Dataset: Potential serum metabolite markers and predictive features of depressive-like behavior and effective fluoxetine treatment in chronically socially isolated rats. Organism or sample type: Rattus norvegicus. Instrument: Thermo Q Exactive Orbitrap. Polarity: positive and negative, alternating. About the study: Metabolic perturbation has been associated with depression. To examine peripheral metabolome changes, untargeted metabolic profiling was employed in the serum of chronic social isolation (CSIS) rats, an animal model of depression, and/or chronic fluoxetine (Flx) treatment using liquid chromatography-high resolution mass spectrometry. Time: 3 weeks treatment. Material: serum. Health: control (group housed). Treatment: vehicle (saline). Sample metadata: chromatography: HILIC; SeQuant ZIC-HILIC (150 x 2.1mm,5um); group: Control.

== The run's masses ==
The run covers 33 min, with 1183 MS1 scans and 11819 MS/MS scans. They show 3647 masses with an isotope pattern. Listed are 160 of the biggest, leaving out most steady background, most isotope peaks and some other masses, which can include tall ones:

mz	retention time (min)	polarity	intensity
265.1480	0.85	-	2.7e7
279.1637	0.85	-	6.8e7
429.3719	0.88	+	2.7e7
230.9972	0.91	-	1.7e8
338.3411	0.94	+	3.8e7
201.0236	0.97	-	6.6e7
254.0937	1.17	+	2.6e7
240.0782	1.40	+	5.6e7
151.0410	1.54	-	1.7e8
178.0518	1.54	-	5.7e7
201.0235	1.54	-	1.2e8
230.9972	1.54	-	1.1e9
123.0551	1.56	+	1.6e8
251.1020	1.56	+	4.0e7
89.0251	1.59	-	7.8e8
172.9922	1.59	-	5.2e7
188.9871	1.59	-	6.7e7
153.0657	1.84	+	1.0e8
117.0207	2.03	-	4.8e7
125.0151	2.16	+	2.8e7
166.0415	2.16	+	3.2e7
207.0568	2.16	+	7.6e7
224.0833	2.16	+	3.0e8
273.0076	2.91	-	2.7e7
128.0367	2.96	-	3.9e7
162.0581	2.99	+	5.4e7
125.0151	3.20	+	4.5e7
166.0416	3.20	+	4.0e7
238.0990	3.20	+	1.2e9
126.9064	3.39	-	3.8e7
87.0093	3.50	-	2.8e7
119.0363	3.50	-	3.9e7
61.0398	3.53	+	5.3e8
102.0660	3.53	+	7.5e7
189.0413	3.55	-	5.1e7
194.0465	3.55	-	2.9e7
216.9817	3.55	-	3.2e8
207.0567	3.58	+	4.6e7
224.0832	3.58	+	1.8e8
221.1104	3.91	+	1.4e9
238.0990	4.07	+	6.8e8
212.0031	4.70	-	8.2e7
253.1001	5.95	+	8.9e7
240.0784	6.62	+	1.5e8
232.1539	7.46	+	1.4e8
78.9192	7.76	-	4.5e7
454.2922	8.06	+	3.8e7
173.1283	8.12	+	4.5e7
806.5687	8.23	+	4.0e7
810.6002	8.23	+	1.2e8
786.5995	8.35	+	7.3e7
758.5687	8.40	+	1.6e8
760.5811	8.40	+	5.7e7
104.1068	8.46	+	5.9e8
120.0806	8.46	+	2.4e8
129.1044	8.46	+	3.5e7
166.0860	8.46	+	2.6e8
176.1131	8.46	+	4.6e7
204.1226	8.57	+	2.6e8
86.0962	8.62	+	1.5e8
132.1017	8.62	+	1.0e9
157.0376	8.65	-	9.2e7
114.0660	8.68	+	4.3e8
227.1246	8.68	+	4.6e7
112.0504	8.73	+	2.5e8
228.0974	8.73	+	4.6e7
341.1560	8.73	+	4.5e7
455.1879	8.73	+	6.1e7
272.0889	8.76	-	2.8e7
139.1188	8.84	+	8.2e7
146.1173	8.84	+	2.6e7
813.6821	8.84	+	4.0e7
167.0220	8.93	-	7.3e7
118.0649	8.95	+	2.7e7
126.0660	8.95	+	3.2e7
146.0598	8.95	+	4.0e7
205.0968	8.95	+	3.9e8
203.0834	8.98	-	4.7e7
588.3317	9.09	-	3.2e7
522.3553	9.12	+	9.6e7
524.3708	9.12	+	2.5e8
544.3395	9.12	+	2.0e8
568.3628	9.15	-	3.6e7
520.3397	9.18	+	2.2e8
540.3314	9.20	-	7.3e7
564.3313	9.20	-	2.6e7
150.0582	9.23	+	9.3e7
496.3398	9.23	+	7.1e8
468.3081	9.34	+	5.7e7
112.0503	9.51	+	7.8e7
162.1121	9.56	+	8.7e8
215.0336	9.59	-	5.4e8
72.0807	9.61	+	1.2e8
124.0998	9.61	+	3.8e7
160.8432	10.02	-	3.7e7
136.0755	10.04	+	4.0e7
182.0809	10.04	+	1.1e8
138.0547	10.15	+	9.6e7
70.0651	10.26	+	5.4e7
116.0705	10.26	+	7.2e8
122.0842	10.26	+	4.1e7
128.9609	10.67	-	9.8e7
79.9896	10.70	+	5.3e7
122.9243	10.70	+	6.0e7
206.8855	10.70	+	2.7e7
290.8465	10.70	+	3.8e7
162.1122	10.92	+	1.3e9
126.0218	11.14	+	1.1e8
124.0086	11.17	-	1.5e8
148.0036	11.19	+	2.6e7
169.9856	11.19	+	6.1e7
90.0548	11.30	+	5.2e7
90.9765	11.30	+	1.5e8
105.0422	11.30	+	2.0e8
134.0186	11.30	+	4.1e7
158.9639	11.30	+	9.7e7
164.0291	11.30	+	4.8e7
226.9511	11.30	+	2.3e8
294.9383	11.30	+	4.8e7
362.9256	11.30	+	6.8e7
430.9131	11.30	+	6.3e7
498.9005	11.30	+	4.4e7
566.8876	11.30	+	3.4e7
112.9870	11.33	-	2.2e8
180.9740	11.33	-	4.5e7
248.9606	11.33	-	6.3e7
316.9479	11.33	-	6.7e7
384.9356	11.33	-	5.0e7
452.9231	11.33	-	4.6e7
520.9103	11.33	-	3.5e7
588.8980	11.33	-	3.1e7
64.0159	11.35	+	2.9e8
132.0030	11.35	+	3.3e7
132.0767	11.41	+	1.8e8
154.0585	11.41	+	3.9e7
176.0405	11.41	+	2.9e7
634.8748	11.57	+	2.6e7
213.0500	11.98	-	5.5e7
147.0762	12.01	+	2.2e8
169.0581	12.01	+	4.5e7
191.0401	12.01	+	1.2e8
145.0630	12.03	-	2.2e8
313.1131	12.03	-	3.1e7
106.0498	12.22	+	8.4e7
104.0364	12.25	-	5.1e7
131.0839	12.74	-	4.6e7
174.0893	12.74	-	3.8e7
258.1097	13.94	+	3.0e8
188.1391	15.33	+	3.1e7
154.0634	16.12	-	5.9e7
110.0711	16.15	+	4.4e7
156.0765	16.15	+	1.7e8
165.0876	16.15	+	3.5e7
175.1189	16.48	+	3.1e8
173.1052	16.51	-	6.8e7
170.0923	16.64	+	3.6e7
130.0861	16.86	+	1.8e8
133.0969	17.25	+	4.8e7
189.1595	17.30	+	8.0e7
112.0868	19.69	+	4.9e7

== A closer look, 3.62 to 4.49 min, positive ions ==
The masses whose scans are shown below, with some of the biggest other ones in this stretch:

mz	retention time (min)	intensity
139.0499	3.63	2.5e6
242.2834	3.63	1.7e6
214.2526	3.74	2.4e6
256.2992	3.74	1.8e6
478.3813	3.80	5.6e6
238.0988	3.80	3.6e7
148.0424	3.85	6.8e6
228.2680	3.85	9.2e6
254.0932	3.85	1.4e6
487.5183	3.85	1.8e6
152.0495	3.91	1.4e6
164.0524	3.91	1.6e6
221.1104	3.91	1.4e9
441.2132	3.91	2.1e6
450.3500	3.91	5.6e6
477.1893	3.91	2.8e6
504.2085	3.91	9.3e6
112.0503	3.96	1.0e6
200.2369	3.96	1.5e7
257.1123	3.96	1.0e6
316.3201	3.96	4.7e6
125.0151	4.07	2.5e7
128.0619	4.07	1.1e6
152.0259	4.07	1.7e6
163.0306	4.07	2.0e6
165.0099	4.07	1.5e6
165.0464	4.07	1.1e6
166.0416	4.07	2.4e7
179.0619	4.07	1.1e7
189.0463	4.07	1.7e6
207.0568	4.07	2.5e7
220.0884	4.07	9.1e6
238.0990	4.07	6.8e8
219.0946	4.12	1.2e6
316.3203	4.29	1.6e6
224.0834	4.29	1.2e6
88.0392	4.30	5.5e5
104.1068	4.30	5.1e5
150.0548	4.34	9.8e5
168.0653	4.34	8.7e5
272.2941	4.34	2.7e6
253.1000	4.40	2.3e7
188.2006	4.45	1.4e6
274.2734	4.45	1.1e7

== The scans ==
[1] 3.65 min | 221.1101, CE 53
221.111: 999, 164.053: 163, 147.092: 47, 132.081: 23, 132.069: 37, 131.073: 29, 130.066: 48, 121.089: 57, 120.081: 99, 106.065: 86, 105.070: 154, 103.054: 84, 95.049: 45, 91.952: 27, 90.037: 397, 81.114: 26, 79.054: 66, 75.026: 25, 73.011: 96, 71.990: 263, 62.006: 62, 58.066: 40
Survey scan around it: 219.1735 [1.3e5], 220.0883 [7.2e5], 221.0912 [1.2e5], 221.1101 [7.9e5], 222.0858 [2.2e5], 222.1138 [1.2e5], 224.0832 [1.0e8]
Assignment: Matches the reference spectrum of Xylazine. Formula C12H16N2S, ion [M+H]+, structure Cc1cccc(C)c1NC1=NCCCS1.
Peak assignments:
221.111: C12H17N2S+ precursor
164.053: C9H10NS+ (loss of C3H7N)
147.092: C9H11N2+ (loss of C3H6S)
130.066: C9H8N+ (loss of C3H9NS)
121.089: C8H11N+•
120.081: C8H10N+ (piece *Nc1c(C)cccc1C)
106.065: C7H8N+ (loss of C5H9NS)
105.070: C8H9+ (piece *c1c(C)cccc1C)
103.054: C8H7+ (loss of C4H10N2S)
90.037: C3H8NS+ (loss of C9H9N)
75.026: C3H7S+ (loss of C9H10N2)
73.011: C3H5S+ (loss of C9H12N2)
71.990: C2H2NS+ (loss of C10H15N)
62.006: CH4NS+ (loss of C11H13N)
58.066: C3H8N+ (loss of C9H9NS)

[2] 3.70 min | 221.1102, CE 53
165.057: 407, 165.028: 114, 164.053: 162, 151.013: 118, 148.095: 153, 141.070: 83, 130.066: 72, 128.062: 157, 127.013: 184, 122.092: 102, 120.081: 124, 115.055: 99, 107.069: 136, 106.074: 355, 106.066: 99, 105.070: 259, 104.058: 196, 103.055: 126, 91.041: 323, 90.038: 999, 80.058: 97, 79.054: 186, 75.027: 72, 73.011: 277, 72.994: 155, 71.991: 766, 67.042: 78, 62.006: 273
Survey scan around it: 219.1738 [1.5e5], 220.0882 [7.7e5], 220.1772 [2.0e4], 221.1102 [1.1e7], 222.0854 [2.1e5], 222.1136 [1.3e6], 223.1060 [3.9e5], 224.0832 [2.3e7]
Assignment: C12H16N2S, seen as [M+H]+; assigned to Xylazine, Cc1cccc(C)c1NC1=NCCCS1. Likely class: Benzene and substituted derivatives.
Possible structures for C12H16N2S [M+H]+ (probability):
Xylazine, Cc1cccc(C)c1NC1=NCCCS1: 0.93
other: 0.07
Peak assignments:
164.053: C9H10NS+ (loss of C3H7N)
141.070: C11H9+
130.066: C9H8N+ (loss of C3H9NS)
128.062: C10H8+•
120.081: C8H10N+ (piece *Nc1c(C)cccc1C)
115.055: C9H7+ (loss of C3H10N2S)
106.066: C7H8N+ (loss of C5H9NS)
105.070: C8H9+ (piece *c1c(C)cccc1C)
103.055: C8H7+ (loss of C4H10N2S)
90.038: C3H8NS+ (loss of C9H9N)
79.054: C6H7+ (loss of C6H10N2S)
75.027: C3H7S+ (loss of C9H10N2)
73.011: C3H5S+ (loss of C9H12N2)
71.991: C2H2NS+ (loss of C10H15N)
62.006: CH4NS+ (loss of C11H13N)

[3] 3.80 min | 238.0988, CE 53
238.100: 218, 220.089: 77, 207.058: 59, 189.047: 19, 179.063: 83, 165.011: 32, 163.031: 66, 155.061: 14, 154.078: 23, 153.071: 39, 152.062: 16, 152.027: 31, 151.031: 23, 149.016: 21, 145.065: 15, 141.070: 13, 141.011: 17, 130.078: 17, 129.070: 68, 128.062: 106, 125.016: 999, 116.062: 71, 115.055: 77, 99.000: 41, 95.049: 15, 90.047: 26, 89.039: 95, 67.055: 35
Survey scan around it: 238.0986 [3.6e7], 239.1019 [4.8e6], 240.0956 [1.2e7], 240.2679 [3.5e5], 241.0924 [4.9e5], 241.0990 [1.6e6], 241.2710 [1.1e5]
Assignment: [M+H]+, C13H16ClNO, CNC1(c2ccccc2Cl)CCCCC1=O, Ketamine [level 2].
Peak assignments:
238.100: C13H17ClNO+ precursor
165.011: C9H6ClO+ (loss of C4H11N)
163.031: C10H8Cl+ (loss of C3H9NO)
152.027: C8H7ClN+ (loss of C5H10O)
151.031: C9H8Cl+ (loss of C4H9NO)
149.016: C9H6Cl+ (loss of C4H11NO)
141.070: C11H9+
141.011: C7H6ClO+ (loss of C6H11N)
129.070: C10H9+ (loss of C3H8ClNO)
128.062: C10H8+•
125.016: C7H6Cl+ chlorobenzyl
115.055: C9H7+ (loss of C4H10ClNO)
99.000: C5H4Cl+ (loss of C8H13NO)
89.039: C7H5+ (loss of C6H12ClNO)
67.055: C5H7+ (loss of C8H10ClNO)

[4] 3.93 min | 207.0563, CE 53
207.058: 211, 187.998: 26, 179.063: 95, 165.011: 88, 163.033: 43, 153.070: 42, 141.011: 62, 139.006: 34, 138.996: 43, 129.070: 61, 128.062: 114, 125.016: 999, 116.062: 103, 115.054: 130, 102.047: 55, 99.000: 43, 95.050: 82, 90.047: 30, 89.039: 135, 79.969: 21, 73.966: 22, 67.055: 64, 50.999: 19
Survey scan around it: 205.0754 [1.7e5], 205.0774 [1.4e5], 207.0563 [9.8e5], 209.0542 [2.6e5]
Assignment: The ion is C12H12ClO+.
Possible structures for C12H13ClO2 [M+H-H2O]+ (probability):
2-(2-chlorophenyl)-2-hydroxycyclohexan-1-one, O=C1CCCCC1(O)c1ccccc1Cl: 0.15
other: 0.85
Peak assignments:
207.058: C12H12ClO+ precursor
179.063: C11H12Cl+ (loss of CO)
165.011: C9H6ClO+ (loss of C3H6)
163.033: C10H8Cl+ (loss of C2H4O)
153.070: C12H9+
141.011: C7H6ClO+ (loss of C5H6)
138.996: C7H4ClO+ (loss of C5H8)
129.070: C10H9+ (loss of C2H3ClO)
128.062: C10H8+•
125.016: C7H6Cl+ (loss of C5H6O)
116.062: C9H8+•
115.054: C9H7+ (loss of C3H5ClO)
99.000: C5H4Cl+ (loss of C7H8O)
95.050: C6H7O+ (loss of C6H5Cl)
89.039: C7H5+ (loss of C5H7ClO)
67.055: C5H7+ (loss of C7H5ClO)

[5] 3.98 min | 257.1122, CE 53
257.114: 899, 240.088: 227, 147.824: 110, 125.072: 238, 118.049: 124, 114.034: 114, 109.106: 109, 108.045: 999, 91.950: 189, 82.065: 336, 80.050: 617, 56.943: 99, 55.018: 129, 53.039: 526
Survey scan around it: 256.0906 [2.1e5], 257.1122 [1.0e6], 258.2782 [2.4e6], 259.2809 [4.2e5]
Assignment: Likely formula C11H16N2O5 ([M+H]+, ion C11H17N2O5+).
Possible structures for C11H16N2O5 [M+H]+ (probability):
1-(beta-Ribofuranosyl)-1,4-dihydronicotinamide, NC(=O)C1=CN(C2OC(CO)C(O)C2O)C=CC1: 0.49
other: 0.51
Peak assignments:
257.114: C11H17N2O5+ precursor
240.088: C11H14NO5+ (loss of NH3)
125.072: C6H9N2O+ (loss of C5H8O4)
108.045: C6H6NO+ (loss of C5H11NO4)
82.065: C5H8N+ (loss of C6H9NO5)
80.050: C5H6N+ (loss of C6H11NO5)
55.018: C3H3O+
53.039: C4H5+

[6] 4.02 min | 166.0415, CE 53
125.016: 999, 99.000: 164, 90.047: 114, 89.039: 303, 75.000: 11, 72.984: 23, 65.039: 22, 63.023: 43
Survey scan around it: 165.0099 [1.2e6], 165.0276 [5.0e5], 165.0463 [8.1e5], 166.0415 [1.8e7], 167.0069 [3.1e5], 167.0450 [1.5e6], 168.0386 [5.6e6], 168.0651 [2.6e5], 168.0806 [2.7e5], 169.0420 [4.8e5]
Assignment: The ion is C9H9ClN+. Likely class: Benzene and substituted derivatives.
Peak assignments:
125.016: C7H6Cl+ (loss of C2H3N)
99.000: C5H4Cl+ (loss of C4H5N)
90.047: C7H6+•
89.039: C7H5+ (loss of C2H4ClN)
63.023: C5H3+ (loss of C4H6ClN)

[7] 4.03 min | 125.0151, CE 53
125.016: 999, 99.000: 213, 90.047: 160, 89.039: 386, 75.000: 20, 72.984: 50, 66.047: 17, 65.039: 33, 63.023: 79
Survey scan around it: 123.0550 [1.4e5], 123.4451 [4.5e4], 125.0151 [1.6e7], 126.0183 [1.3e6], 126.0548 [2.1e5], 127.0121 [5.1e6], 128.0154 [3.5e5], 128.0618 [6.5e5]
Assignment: Appears at about the same time as scan 4, whose fragments include this mass, so it may be a piece broken off in the ion source. Without that clue: The ion is C7H6Cl+.
Peak assignments:
125.016: C7H6Cl+ precursor
99.000: C5H4Cl+ (loss of C2H2)
90.047: C7H6+•
89.039: C7H5+ (loss of HCl)
75.000: C3H4Cl+ (loss of C4H2)
72.984: C3H2Cl+ (loss of C4H4)
65.039: C5H5+ (loss of C2HCl)
63.023: C5H3+ (loss of C2H3Cl)

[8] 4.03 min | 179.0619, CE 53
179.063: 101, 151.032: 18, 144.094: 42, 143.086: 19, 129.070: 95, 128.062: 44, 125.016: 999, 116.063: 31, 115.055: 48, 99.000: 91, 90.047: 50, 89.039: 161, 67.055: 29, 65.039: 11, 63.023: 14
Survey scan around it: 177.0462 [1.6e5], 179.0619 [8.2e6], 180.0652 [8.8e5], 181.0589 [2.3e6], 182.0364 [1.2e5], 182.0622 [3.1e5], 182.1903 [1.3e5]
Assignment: The ion is C11H12Cl+. Likely class: Benzene and substituted derivatives.
Peak assignments:
179.063: C11H12Cl+ precursor
129.070: C10H9+ (loss of CH3Cl)
125.016: C7H6Cl+ (loss of C4H6)
115.055: C9H7+ (loss of C2H5Cl)
99.000: C5H4Cl+ (loss of C6H8)
89.039: C7H5+ (loss of C4H7Cl)

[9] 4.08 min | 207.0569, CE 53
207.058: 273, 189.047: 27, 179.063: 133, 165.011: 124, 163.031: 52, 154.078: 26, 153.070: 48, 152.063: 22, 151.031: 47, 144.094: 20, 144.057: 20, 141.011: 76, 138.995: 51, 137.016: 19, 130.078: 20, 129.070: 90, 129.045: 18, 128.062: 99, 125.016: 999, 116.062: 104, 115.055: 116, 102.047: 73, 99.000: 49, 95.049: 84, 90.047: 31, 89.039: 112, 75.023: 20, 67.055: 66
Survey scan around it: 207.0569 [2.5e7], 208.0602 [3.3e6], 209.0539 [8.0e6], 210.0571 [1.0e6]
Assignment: The ion is C12H12ClO+.
Peak assignments:
207.058: C12H12ClO+ precursor
179.063: C11H12Cl+ (loss of CO)
165.011: C9H6ClO+ (loss of C3H6)
163.031: C10H8Cl+ (loss of C2H4O)
153.070: C12H9+
151.031: C9H8Cl+ (loss of C3H4O)
141.011: C7H6ClO+ (loss of C5H6)
138.995: C7H4ClO+ (loss of C5H8)
129.070: C10H9+ (loss of C2H3ClO)
125.016: C7H6Cl+ (loss of C5H6O)
116.062: C9H8+•
115.055: C9H7+ (loss of C3H5ClO)
99.000: C5H4Cl+ (loss of C7H8O)
95.049: C6H7O+ (loss of C6H5Cl)
89.039: C7H5+ (loss of C5H7ClO)
67.055: C5H7+ (loss of C7H5ClO)

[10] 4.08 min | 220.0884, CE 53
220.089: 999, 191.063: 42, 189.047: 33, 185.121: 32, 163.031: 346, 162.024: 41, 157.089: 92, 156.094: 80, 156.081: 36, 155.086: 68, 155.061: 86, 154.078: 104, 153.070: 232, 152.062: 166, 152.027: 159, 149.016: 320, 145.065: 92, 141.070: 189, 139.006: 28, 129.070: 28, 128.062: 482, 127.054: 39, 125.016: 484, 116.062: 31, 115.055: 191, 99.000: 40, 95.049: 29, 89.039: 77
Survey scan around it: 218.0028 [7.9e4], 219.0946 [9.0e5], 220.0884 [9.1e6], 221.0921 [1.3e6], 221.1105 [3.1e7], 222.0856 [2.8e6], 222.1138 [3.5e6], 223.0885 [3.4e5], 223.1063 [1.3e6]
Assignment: The ion is C13H15ClN+.
Peak assignments:
220.089: C13H15ClN+ precursor
191.063: C12H12Cl+ (loss of CH3N)
189.047: C12H10Cl+ (loss of CH5N)
163.031: C10H8Cl+ (loss of C3H7N)
157.089: C11H11N+•
156.094: C12H12+•
156.081: C11H10N+ (loss of C2H5Cl)
155.086: C12H11+ (loss of CH4ClN)
154.078: C12H10+•
152.027: C8H7ClN+ (loss of C5H8)
149.016: C9H6Cl+ (loss of C4H9N)
141.070: C11H9+ (loss of C2H6ClN)
129.070: C10H9+ (loss of C3H6ClN)
128.062: C10H8+•
127.054: C10H7+ (loss of C3H8ClN)
125.016: C7H6Cl+ (loss of C6H9N)
115.055: C9H7+ (loss of C4H8ClN)
99.000: C5H4Cl+ (loss of C8H11N)
89.039: C7H5+ (loss of C6H10ClN)

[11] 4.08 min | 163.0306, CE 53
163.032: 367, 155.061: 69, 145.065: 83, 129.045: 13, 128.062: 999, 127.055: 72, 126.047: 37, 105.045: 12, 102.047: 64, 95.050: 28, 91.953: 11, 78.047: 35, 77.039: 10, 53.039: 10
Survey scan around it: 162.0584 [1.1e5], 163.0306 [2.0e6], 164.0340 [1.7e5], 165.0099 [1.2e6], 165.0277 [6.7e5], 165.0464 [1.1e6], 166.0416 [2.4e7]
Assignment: Elutes with scan 10, which has this ion among its fragments, so it may be a piece broken off in the ion source. Going by this scan only: The ion is C10H8Cl+. May be an in-source fragment.
Peak assignments:
163.032: C10H8Cl+ precursor
128.062: C10H8+•
127.055: C10H7+ (loss of HCl)

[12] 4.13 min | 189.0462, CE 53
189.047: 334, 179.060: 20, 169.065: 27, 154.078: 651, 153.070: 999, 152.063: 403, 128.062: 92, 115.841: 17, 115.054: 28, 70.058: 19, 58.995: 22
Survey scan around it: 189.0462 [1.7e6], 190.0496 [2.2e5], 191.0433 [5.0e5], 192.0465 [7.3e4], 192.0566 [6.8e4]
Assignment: The ion is C12H10Cl+.
Possible structures (probability):
1-(8-chloronaphthalen-1-yl)ethanol, CC(O)c1cccc2cccc(Cl)c12 as [M+H-H2O]+: 0.14
Clc1ccc(-c2ccccc2)cc1 as [M+H]+: 0.05
other: 0.81
Peak assignments:
189.047: C12H10Cl+ precursor
154.078: C12H10+•
153.070: C12H9+ (loss of HCl)

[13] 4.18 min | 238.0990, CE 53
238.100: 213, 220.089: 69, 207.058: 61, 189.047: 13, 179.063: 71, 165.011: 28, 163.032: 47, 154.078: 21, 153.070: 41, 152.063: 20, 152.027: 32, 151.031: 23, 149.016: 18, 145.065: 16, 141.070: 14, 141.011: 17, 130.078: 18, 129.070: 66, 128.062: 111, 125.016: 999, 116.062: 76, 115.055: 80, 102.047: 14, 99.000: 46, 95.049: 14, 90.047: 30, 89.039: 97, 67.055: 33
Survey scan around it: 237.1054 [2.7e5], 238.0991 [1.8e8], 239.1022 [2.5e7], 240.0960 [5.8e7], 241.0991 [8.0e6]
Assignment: Level 2: Ketamine | C13H16ClNO | [M+H]+ | CNC1(c2ccccc2Cl)CCCCC1=O.
Peak assignments:
238.100: C13H17ClNO+ precursor
165.011: C9H6ClO+ (loss of C4H11N)
163.032: C10H8Cl+ (loss of C3H9NO)
152.027: C8H7ClN+ (loss of C5H10O)
151.031: C9H8Cl+ (loss of C4H9NO)
149.016: C9H6Cl+ (loss of C4H11NO)
141.070: C11H9+
141.011: C7H6ClO+ (loss of C6H11N)
129.070: C10H9+ (loss of C3H8ClNO)
128.062: C10H8+•
125.016: C7H6Cl+ chlorobenzyl
115.055: C9H7+ (loss of C4H10ClNO)
99.000: C5H4Cl+ (loss of C8H13NO)
89.039: C7H5+ (loss of C6H12ClNO)
67.055: C5H7+ (loss of C8H10ClNO)

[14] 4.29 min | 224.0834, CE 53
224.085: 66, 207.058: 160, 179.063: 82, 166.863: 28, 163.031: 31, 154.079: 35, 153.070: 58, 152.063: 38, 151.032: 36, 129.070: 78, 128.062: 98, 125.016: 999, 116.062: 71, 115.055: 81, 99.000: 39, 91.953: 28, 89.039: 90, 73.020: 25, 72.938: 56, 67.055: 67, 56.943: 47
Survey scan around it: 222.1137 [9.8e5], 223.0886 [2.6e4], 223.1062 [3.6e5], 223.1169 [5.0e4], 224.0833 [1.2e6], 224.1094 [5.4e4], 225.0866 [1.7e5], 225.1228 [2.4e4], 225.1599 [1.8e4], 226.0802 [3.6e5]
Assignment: The ion is C12H15ClNO+.
Peak assignments:
224.085: C12H15ClNO+ precursor
207.058: C12H12ClO+ (loss of NH3)
179.063: C11H12Cl+ (loss of CH3NO)
129.070: C10H9+ (loss of C2H6ClNO)
125.016: C7H6Cl+ (loss of C5H9NO)
115.055: C9H7+ (loss of C3H8ClNO)
89.039: C7H5+ (loss of C5H10ClNO)
67.055: C5H7+ (loss of C7H8ClNO)

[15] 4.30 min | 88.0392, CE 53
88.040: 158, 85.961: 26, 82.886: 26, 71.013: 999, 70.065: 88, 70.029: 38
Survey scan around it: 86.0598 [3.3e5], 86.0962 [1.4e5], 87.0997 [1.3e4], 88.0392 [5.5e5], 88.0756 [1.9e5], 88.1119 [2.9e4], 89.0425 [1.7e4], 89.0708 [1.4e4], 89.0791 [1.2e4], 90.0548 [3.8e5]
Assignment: The ion is C3H6NO2+.
Peak assignments:
88.040: C3H6NO2+ precursor
71.013: C3H3O2+ (loss of NH3)

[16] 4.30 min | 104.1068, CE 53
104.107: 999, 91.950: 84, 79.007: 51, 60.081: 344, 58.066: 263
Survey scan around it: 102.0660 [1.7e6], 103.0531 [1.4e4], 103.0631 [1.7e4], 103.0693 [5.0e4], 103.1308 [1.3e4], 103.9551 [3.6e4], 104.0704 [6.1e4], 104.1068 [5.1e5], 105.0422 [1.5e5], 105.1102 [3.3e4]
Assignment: The ion is C5H14NO+. Likely class: Organonitrogen compounds.
Peak assignments:
104.107: C5H14NO+ precursor
60.081: C3H10N+ (loss of C2H4O)
58.066: C3H8N+ (loss of C2H6O)

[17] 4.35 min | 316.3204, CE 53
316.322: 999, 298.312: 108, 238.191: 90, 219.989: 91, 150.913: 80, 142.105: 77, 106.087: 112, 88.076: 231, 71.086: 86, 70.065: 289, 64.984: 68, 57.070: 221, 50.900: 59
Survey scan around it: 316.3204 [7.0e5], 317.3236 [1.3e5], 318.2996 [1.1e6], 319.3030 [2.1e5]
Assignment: The ion is C19H42NO2+.
Peak assignments:
316.322: C19H42NO2+ precursor
298.312: C19H40NO+ (loss of H2O)
71.086: C5H11+
57.070: C4H9+

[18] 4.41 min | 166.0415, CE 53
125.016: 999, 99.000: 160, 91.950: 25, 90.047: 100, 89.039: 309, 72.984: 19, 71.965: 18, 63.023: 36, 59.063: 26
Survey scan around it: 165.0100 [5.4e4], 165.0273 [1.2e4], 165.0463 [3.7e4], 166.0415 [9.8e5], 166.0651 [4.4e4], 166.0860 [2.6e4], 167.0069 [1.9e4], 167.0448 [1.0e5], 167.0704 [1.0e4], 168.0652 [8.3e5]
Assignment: The ion is C9H9ClN+. Likely class: Benzene and substituted derivatives.
Peak assignments:
125.016: C7H6Cl+ (loss of C2H3N)
99.000: C5H4Cl+ (loss of C4H5N)
90.047: C7H6+•
89.039: C7H5+ (loss of C2H4ClN)

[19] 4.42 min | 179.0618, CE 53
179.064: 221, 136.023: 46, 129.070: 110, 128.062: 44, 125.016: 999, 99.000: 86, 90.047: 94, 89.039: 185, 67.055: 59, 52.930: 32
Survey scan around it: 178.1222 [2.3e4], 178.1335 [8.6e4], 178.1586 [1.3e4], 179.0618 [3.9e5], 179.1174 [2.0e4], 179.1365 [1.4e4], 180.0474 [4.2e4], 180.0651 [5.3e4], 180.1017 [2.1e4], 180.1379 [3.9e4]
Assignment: The ion is C11H12Cl+. Likely class: Benzene and substituted derivatives.
Peak assignments:
179.064: C11H12Cl+ precursor
129.070: C10H9+ (loss of CH3Cl)
125.016: C7H6Cl+ (loss of C4H6)
99.000: C5H4Cl+ (loss of C6H8)
89.039: C7H5+ (loss of C4H7Cl)
67.055: C5H7+ (loss of C6H5Cl)

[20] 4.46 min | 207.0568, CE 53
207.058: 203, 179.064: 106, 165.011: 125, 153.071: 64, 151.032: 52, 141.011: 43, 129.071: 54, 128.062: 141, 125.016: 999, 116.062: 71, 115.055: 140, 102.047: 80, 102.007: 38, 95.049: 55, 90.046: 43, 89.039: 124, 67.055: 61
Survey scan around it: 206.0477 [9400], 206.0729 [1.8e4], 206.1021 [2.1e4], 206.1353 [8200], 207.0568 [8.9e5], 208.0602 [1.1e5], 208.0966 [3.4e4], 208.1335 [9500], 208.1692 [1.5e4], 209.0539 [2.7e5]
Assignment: The ion is C12H12ClO+.
Possible structures for C12H13ClO2 [M+H-H2O]+ (probability):
2-(2-chlorophenyl)-2-hydroxycyclohexan-1-one, O=C1CCCCC1(O)c1ccccc1Cl: 0.15
other: 0.85
Peak assignments:
207.058: C12H12ClO+ precursor
179.064: C11H12Cl+ (loss of CO)
165.011: C9H6ClO+ (loss of C3H6)
153.071: C12H9+
151.032: C9H8Cl+ (loss of C3H4O)
141.011: C7H6ClO+ (loss of C5H6)
129.071: C10H9+ (loss of C2H3ClO)
128.062: C10H8+•
125.016: C7H6Cl+ (loss of C5H6O)
115.055: C9H7+ (loss of C3H5ClO)
95.049: C6H7O+ (loss of C6H5Cl)
89.039: C7H5+ (loss of C5H7ClO)
67.055: C5H7+ (loss of C7H5ClO)

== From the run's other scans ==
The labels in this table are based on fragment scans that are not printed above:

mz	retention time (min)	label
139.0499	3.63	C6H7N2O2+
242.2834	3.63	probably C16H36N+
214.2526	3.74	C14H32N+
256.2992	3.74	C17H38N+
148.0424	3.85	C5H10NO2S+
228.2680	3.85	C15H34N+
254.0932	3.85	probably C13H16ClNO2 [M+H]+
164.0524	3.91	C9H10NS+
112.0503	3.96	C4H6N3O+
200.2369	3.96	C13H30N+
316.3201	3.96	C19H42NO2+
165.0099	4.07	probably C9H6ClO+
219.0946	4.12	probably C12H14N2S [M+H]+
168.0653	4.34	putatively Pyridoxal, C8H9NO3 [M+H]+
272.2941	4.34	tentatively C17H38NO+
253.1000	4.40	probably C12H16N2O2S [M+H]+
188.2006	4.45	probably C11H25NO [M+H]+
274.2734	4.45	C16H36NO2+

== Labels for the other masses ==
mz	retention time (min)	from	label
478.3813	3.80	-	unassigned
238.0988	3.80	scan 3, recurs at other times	putatively Ketamine, C13H16ClNO [M+H]+ (perhaps background, or a peak's tail)
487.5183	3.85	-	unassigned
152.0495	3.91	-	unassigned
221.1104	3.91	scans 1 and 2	putatively Xylazine, C12H16N2S [M+H]+
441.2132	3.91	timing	probably [2M+H]+ of the molecule that gives 221.1104 (putatively Xylazine)
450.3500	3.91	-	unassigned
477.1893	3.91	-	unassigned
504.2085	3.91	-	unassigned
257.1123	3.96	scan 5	probably C11H16N2O5 [M+H]+
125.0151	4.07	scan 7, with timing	C7H6Cl+, probably an in-source fragment of the molecule that gives 238.0990 (putatively Ketamine)
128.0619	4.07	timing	probably an in-source fragment of the molecule that gives 238.0990 (putatively Ketamine)
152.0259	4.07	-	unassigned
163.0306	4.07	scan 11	C10H8Cl+
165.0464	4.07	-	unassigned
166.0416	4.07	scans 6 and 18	C9H9ClN+
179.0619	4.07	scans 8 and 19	C11H12Cl+
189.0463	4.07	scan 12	C12H10Cl+
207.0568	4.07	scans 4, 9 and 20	C12H12ClO+
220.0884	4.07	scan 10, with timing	probably [M+H-H2O]+ of the molecule that gives 238.0990 (putatively Ketamine)
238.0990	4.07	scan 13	putatively Ketamine, C13H16ClNO [M+H]+
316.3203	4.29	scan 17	C19H42NO2+
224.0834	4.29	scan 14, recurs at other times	C12H15ClNO+ (perhaps background, or a peak's tail)
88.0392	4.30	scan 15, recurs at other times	C3H6NO2+ (perhaps background, or a peak's tail)
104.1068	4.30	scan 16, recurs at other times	C5H14NO+ (perhaps background, or a peak's tail)
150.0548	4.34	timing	probably [M+H-H2O]+ of the molecule that gives 168.0653 (putatively Pyridoxal)

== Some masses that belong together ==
- At 3.91 min, 2 masses probably come from one molecule, putatively Xylazine (C12H16N2S): 221.1104 [M+H]+ and 441.2132 [2M+H]+.
- At 4.07 min, 4 masses probably come from one molecule, putatively Ketamine (C13H16ClNO): 238.0990 [M+H]+, 220.0884 [M+H-H2O]+, 125.0151 fragment and 128.0619 fragment.
- At 4.34 min, 2 masses probably come from one molecule, putatively Pyridoxal (C8H9NO3): 168.0653 [M+H]+ and 150.0548 [M+H-H2O]+.